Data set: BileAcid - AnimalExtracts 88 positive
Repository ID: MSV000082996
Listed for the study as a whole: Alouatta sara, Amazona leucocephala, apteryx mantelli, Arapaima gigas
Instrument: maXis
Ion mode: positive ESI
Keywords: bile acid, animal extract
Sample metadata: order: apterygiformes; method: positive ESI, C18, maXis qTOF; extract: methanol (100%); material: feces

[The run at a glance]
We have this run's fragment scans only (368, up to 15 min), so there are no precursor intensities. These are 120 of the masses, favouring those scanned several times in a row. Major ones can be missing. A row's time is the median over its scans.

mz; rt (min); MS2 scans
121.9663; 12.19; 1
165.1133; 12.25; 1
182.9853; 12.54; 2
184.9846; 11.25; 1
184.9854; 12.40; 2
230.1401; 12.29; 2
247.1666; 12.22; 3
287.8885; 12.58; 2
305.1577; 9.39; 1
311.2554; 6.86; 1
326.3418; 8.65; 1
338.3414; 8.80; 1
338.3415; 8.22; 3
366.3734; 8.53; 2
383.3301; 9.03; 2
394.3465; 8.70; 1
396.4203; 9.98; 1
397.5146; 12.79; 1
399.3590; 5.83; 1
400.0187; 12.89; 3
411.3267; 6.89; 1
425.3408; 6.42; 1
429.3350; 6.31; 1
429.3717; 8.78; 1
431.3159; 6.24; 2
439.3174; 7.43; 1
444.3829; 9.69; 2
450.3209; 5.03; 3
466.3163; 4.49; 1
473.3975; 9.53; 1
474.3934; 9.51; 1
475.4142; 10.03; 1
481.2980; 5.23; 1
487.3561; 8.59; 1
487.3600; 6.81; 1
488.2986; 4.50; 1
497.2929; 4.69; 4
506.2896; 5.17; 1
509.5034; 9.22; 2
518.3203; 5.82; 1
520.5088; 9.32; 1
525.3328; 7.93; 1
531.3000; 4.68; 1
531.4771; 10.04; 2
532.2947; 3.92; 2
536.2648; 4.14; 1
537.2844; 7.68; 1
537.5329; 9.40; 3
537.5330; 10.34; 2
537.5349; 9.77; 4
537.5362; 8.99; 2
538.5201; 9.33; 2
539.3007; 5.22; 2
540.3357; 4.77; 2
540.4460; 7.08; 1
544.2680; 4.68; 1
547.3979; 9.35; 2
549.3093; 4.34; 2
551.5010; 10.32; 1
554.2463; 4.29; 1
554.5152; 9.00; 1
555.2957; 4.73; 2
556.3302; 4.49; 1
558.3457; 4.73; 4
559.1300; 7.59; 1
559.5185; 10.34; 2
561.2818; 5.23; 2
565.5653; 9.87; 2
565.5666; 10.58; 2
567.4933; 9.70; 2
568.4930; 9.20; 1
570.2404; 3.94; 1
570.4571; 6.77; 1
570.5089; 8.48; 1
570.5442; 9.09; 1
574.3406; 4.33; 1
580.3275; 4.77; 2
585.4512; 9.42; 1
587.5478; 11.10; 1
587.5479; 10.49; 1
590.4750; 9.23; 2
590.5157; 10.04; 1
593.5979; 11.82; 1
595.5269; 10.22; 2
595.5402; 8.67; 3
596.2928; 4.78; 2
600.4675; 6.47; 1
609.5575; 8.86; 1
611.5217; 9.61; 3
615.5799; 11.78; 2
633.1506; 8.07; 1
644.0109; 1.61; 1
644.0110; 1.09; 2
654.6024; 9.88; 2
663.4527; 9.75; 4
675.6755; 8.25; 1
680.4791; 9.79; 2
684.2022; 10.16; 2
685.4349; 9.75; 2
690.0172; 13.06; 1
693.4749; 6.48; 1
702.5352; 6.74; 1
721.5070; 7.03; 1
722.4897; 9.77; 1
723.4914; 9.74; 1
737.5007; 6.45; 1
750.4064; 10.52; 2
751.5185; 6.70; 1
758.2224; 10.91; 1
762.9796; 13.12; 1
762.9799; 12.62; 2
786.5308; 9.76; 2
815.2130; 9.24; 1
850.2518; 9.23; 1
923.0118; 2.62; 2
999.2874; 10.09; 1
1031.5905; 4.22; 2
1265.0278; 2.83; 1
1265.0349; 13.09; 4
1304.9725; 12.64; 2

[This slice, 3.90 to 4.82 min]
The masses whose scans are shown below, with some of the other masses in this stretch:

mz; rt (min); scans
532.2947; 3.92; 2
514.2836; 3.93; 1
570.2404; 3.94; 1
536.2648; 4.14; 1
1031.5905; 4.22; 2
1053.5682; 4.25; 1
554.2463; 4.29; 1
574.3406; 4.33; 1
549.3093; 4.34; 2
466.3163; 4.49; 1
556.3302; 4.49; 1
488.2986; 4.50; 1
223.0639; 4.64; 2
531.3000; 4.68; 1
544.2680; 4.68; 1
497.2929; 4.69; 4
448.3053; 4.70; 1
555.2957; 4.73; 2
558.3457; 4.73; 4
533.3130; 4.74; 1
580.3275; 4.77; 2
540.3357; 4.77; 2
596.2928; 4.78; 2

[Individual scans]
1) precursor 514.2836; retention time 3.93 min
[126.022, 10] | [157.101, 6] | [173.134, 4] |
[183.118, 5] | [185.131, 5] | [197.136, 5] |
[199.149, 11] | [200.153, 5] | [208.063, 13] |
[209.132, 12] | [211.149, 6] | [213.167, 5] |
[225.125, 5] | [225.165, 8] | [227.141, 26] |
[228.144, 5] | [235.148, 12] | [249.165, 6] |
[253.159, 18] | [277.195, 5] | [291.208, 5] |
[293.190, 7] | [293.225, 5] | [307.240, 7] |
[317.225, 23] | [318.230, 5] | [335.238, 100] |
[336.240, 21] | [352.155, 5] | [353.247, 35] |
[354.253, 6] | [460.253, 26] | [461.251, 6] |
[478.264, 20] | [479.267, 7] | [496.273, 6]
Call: Tentatively 7-oxo-taurodeoxycholate, CC(CCC(=O)NCCS(=O)(=O)O)C1CCC2C3C(=O)CC4CC(O)CCC4(C)C3CC(O)C12C (C26H43NO7S, [M+H]+). Class: Steroids and steroid derivatives.
Candidates for C26H43NO7S [M+H]+, with the chance of each:
  0.70 7-oxo-taurodeoxycholate, CC(CCC(=O)NCCS(=O)(=O)O)C1CCC2C3C(=O)CC4CC(O)CCC4(C)C3CC(O)C12C
  0.30 none of these

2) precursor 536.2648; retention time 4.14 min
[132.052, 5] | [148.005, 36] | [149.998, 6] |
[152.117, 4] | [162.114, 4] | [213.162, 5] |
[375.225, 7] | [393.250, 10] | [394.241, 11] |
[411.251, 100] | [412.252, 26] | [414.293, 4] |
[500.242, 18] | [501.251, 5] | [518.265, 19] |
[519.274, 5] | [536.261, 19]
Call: Likely CC(CCC(=O)NCCS(=O)(=O)O)C1CCC2C3C(O)CC4CC(=O)CCC4(C)C3CC(O)C12C or a close isomer (C26H43NO7S, [M+Na]+). Class: Steroids and steroid derivatives.

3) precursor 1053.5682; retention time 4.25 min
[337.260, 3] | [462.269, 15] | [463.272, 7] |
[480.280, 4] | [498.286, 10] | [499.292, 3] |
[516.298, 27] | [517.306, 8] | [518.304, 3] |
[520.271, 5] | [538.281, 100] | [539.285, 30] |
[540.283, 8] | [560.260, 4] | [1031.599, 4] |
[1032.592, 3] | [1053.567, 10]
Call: Composition C52H90N2NaO14S2+; not identified further. Much of the strong signal is not assigned to this ion.

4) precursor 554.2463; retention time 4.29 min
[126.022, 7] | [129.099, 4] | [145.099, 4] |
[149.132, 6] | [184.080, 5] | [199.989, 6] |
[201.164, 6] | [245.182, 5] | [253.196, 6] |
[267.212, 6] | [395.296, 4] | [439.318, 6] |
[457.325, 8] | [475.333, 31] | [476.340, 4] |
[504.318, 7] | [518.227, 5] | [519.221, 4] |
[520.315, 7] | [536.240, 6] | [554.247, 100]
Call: Mass differences fit 2 H2O to 518.227. Fragments with one fitting formula: 149.132 C11H17+.

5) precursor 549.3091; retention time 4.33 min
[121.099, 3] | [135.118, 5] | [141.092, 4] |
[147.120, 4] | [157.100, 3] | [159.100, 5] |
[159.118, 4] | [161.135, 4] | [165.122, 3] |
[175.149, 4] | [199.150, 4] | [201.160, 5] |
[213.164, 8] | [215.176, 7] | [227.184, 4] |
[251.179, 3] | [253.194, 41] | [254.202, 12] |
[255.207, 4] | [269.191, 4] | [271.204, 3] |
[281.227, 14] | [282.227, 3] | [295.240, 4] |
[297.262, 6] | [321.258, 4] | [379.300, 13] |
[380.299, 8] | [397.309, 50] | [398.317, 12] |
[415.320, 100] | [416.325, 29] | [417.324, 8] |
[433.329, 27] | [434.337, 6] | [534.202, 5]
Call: Composition C27H49O9S+; not identified further. A better scan would help confirm this. Much of the strong signal is not assigned to this ion.

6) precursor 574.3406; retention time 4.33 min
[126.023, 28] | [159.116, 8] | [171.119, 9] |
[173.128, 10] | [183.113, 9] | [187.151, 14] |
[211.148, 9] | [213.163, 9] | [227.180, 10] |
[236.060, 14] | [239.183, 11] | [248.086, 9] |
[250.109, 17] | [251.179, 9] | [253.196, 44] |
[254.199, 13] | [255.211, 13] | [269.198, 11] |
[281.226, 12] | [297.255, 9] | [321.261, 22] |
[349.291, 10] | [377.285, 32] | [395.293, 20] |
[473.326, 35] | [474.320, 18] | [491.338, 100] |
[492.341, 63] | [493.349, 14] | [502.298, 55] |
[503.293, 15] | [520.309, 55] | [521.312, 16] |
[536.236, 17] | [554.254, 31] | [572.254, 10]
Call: C29H52NO8S+; most likely C29H51NO8S as [M+H]+. No structure assigned. Class: Steroids and steroid derivatives. A better scan would help confirm this.
Candidates for C29H51NO8S [M+H]+, with the chance of each:
  0.12 CC(CCC(O)C(C)C1CCC2C3C(O)CC4CC(O)CCC4(C)C3CC(O)C12C)C(=O)NCCS(=O)(=O)O (in silico)
  0.88 none of these

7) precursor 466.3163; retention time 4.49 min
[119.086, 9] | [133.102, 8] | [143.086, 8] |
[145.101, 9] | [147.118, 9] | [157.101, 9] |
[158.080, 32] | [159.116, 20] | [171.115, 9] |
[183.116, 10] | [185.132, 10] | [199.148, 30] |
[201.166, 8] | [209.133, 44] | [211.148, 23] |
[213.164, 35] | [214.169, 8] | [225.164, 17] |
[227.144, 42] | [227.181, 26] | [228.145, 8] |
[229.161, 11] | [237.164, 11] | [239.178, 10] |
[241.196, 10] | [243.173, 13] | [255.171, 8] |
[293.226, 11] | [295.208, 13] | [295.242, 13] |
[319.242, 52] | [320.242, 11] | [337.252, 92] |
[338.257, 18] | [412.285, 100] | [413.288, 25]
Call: C26H43NO6, seen as [M+H]+. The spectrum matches glycocholic acid, CC(CCC(=O)NCC(=O)O)C1CCC2C3C(O)CC4CC(O)CCC4(C)C3CC(O)C12C (MSI level 2).

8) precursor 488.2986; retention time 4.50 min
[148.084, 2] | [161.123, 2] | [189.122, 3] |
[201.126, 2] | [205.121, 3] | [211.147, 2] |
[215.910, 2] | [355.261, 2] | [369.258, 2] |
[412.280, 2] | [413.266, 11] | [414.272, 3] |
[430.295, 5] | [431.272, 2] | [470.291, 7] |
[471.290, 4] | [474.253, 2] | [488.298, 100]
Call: Appears at about the same time as scan 7, and the two masses fit one molecule, C26H43NO6, as [M+H]+ there and [M+Na]+ here. That would make the ion C26H43NNaO6+.

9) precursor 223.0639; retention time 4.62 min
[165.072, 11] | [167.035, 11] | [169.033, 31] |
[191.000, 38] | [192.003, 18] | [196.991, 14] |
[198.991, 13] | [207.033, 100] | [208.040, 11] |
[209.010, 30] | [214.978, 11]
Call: Reads as metal adduct ion.

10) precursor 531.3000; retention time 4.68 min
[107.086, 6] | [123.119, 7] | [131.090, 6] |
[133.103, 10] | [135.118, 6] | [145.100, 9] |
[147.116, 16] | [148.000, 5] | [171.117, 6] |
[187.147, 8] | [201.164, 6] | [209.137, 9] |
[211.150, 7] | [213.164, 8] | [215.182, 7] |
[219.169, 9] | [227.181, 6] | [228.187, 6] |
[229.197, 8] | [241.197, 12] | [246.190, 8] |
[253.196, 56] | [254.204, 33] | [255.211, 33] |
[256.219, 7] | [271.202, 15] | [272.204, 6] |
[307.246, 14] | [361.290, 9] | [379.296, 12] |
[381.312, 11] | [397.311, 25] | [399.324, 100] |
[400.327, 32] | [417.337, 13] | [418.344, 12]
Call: Composition C27H47O8S+; not identified further.

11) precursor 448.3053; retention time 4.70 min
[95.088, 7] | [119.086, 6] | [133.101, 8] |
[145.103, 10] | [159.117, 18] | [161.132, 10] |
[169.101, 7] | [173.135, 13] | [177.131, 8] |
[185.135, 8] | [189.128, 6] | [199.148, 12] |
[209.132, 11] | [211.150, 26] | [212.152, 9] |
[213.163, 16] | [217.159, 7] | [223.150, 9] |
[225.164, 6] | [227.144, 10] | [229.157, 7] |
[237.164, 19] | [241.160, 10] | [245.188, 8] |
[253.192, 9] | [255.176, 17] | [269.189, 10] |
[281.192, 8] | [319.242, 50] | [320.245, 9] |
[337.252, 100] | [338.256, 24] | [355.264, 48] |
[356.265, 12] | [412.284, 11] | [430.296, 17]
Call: Tentatively 7-oxo-glycolithocholate, CC(CCC(=O)NCC(=O)O)C1CCC2C3C(=O)CC4CC(O)CCC4(C)C3CCC12C (C26H41NO5, [M+H]+). Class: Steroids and steroid derivatives.
Candidates for C26H41NO5 [M+H]+, with the chance of each:
  0.69 7-oxo-glycolithocholate, CC(CCC(=O)NCC(=O)O)C1CCC2C3C(=O)CC4CC(O)CCC4(C)C3CCC12C
  0.31 none of these

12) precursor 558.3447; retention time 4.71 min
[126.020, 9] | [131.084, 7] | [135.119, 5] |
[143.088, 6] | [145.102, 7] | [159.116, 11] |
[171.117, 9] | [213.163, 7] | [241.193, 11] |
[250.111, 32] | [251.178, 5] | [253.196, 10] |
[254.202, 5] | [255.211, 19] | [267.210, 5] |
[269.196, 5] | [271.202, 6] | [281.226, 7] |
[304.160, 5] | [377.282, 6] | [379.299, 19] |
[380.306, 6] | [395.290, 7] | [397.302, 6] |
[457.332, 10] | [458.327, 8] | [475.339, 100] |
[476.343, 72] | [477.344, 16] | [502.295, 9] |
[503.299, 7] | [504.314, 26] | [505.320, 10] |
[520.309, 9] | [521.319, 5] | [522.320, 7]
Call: Composition C29H52NO7S+; not identified further. Class: Steroids and steroid derivatives.

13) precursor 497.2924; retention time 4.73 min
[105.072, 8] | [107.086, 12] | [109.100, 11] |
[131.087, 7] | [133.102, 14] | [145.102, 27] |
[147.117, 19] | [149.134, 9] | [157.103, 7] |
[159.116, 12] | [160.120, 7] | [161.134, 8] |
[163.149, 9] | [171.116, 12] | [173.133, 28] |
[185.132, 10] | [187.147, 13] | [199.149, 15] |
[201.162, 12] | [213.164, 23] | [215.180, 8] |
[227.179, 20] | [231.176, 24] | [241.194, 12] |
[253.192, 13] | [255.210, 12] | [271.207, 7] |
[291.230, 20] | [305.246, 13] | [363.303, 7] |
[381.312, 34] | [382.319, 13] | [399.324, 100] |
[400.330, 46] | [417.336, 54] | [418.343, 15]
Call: [M+H-2H2O]+ of CARP toxin (C27H48O8S); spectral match. C12(C)C(O)CC3C(C(O)CC4CC(O)CCC43C)C1CCC2C(C)CCCC(CO)COS(=O)(=O)O. (Lipids and lipid-like molecules / Steroids and steroid derivatives)

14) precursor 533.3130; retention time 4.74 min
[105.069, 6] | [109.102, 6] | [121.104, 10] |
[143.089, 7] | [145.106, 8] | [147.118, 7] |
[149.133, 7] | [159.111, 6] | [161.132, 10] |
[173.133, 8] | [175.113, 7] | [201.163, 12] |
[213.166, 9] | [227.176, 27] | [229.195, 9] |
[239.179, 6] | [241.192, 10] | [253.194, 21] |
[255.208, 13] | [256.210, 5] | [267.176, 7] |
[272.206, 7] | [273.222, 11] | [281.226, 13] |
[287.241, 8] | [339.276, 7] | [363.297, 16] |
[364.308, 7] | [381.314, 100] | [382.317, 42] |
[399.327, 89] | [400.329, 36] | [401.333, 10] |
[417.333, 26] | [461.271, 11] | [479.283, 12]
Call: Composition C27H49O8S+; not identified further. A better scan would help confirm this. Much of the strong signal is not assigned to this ion.

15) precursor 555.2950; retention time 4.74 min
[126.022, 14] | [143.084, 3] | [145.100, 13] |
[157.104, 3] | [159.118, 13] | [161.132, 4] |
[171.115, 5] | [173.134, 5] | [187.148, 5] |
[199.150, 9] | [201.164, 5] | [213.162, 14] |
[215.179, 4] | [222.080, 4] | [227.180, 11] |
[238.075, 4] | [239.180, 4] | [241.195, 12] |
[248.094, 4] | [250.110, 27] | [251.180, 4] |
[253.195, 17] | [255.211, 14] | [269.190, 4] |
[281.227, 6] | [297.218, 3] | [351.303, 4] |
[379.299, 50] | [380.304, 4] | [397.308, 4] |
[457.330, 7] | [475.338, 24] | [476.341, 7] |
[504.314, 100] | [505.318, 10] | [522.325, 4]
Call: C27H48NaO8S+; most likely C27H48O8S as [M+Na]+. No structure assigned. Class: Steroids and steroid derivatives. A better scan would help confirm this.

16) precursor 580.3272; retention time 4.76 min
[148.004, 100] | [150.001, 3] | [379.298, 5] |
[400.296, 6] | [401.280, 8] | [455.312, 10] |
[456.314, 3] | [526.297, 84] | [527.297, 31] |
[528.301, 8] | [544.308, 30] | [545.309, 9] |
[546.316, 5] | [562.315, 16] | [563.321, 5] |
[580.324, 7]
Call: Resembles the [M+Na]+ spectrum of (((3a,7a,14a)-3,7,14-trihydroxy-24-oxocholan-24-yl)amino)ethanesulfonic acid (CC(CCC(=O)NCCS(=O)(=O)O)C1CCC2(O)C3C(O)CC4CC(O)CCC4(C)C3CCC12C, m/z 538.2809); the precursor differs by +C3H6. (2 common, 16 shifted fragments) Formula C29H51NO7S, [M+Na]+. Treat the relationship as a lead only.

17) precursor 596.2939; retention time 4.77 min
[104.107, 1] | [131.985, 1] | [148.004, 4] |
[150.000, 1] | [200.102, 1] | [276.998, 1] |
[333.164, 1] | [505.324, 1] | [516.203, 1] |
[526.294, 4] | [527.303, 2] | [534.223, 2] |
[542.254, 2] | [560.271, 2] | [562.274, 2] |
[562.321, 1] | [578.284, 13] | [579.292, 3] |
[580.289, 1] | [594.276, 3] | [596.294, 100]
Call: Mass differences fit H2O to 578.284. Fragments with one fitting formula: 104.107 C5H14NO+.

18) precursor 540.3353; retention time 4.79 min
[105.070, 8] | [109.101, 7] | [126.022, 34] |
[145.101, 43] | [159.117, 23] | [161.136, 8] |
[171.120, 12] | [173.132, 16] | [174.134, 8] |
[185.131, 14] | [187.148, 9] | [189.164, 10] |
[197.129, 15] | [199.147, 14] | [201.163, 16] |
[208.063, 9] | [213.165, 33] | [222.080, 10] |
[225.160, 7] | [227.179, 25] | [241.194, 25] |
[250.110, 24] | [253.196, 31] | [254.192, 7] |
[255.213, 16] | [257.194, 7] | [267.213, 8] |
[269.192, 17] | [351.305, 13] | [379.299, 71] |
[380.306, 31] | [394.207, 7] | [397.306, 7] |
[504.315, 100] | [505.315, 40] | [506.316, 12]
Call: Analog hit: Taurocholic acid | CC(CCC(=O)NCCS(=O)(=O)O)C1CCC2C3C(O)CC4CC(O)CCC4(C)C3CC(O)C12C | [M+H-H2O]+ | delta +42.0470 | +C3H6. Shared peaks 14, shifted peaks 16. That gives C29H50NO6S+. Treat the relationship as a lead only.

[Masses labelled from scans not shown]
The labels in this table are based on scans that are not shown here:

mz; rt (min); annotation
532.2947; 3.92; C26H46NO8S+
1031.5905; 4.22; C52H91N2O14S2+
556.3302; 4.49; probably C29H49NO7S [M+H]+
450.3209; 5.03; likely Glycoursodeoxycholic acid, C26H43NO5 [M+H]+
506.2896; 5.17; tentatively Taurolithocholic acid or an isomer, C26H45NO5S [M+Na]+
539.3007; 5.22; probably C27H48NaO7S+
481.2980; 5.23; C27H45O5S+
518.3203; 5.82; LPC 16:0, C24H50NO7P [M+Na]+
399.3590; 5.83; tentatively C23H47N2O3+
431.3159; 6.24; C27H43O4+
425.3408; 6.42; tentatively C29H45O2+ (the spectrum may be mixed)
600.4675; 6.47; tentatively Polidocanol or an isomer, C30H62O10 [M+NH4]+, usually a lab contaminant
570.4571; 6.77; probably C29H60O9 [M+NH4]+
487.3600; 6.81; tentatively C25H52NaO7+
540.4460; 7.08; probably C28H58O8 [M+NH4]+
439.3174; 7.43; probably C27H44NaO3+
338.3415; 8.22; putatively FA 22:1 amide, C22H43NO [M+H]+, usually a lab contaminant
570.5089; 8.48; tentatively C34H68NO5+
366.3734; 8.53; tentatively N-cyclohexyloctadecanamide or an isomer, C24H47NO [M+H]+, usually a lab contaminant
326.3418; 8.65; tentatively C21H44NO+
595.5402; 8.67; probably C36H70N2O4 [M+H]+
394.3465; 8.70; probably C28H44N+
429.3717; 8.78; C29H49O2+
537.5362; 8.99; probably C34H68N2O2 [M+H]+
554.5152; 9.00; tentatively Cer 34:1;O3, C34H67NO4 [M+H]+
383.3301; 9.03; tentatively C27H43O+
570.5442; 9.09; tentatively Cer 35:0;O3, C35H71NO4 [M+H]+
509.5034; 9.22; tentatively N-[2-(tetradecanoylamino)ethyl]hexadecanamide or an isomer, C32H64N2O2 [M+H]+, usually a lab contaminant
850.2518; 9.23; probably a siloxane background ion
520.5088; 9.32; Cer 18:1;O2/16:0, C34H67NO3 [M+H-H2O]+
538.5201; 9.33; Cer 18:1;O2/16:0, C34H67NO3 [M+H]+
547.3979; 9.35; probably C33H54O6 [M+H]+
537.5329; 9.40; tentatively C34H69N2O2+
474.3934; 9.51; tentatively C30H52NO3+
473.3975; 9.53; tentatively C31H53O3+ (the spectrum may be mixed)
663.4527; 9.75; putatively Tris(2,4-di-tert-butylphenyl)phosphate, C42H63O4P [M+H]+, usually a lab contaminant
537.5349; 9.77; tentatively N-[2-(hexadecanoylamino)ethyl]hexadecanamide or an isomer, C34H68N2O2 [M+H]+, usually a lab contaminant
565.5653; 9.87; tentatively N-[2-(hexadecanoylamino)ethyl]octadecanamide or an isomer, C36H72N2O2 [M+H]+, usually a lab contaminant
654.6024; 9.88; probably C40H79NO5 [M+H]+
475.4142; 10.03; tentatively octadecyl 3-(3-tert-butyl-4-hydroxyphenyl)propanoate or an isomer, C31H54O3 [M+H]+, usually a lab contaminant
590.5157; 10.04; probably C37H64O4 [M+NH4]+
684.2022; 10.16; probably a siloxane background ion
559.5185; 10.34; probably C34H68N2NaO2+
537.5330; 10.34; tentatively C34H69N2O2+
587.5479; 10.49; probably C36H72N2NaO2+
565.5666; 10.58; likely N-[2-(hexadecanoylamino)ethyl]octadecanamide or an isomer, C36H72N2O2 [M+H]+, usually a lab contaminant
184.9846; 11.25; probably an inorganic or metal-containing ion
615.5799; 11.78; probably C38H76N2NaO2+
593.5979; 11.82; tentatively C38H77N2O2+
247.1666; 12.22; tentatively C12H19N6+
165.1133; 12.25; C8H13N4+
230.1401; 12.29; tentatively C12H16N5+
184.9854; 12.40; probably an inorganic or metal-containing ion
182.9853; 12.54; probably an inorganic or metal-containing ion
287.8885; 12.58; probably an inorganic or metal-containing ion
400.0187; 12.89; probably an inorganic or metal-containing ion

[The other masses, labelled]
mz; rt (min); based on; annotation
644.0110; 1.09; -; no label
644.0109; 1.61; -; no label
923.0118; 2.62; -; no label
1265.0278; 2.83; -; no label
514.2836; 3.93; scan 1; tentatively 7-oxo-taurodeoxycholate, C26H43NO7S [M+H]+
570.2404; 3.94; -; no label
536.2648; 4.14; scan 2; likely CC(CCC(=O)NCCS(=O)(=O)O)C1CCC2C3C(O)CC4CC(=O)CCC4(C)C3CC(O)C12C or an isomer, C26H43NO7S [M+Na]+
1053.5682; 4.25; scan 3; probably C52H90N2NaO14S2+ (the spectrum may be mixed)
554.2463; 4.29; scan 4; no label
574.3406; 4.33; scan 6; probably C29H51NO8S [M+H]+
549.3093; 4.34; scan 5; probably C27H49O9S+ (the spectrum may be mixed)
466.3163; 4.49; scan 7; putatively glycocholic acid, C26H43NO6 [M+H]+
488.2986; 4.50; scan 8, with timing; probably [M+Na]+ of the molecule that gives 466.3163 (putatively glycocholic acid)
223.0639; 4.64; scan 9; probably a metal adduct ion
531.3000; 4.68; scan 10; probably C27H47O8S+
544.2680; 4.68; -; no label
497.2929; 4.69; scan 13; putatively CARP toxin, C27H48O8S [M+H-2H2O]+
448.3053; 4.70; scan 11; tentatively 7-oxo-glycolithocholate, C26H41NO5 [M+H]+
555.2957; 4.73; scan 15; probably C27H48O8S [M+Na]+
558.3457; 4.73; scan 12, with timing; probably [M+H]+ of the molecule that gives 580.3275 (C29H51NO7S)
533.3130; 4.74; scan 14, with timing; probably [M+H]+ of the molecule that gives 555.2957 (C27H48O8S)
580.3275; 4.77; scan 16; probably C29H51NO7S [M+Na]+
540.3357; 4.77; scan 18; C29H50NO6S+
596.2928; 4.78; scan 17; no label
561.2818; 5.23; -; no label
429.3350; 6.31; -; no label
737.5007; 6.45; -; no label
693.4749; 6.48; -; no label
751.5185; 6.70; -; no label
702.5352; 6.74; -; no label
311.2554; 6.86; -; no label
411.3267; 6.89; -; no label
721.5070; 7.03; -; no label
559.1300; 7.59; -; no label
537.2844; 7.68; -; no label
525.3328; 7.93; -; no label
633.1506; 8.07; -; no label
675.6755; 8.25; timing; probably [2M+H]+ of the molecule that gives 338.3415 (putatively FA 22:1 amide), usually a lab contaminant
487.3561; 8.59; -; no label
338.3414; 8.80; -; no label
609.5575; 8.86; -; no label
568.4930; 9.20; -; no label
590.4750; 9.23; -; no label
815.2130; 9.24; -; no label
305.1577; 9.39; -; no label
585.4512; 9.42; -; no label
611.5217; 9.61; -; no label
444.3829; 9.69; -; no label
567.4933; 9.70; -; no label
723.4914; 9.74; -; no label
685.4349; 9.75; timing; probably [M+Na]+ of the molecule that gives 663.4527 (putatively Tris(2,4-di-tert-butylphenyl)phosphate), usually a lab contaminant
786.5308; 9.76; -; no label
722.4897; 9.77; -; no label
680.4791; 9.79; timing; probably [M+NH4]+ of the molecule that gives 663.4527 (putatively Tris(2,4-di-tert-butylphenyl)phosphate), usually a lab contaminant
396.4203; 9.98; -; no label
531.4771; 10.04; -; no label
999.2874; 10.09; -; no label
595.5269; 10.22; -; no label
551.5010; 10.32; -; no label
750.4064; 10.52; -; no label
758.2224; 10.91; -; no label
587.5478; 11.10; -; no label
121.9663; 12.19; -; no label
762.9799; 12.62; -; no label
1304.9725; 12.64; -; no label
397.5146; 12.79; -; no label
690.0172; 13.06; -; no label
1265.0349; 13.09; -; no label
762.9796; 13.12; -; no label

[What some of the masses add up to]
- At 4.49 min, 2 masses probably come from one molecule, putatively glycocholic acid (C26H43NO6): 466.3163 [M+H]+ and 488.2986 [M+Na]+.
- At 4.73 min, 2 masses probably come from one molecule, C27H48O8S: 555.2957 [M+Na]+ and 533.3130 [M+H]+.
- At 4.77 min, 2 masses probably come from one molecule, C29H51NO7S: 580.3275 [M+Na]+ and 558.3457 [M+H]+.
- At 8.22 min, 2 masses probably come from one molecule, putatively FA 22:1 amide (C22H43NO), usually a lab contaminant: 338.3415 [M+H]+ and 675.6755 [2M+H]+.
- At 9.75 min, 3 masses probably come from one molecule, putatively Tris(2,4-di-tert-butylphenyl)phosphate (C42H63O4P), usually a lab contaminant: 663.4527 [M+H]+, 685.4349 [M+Na]+ and 680.4791 [M+NH4]+.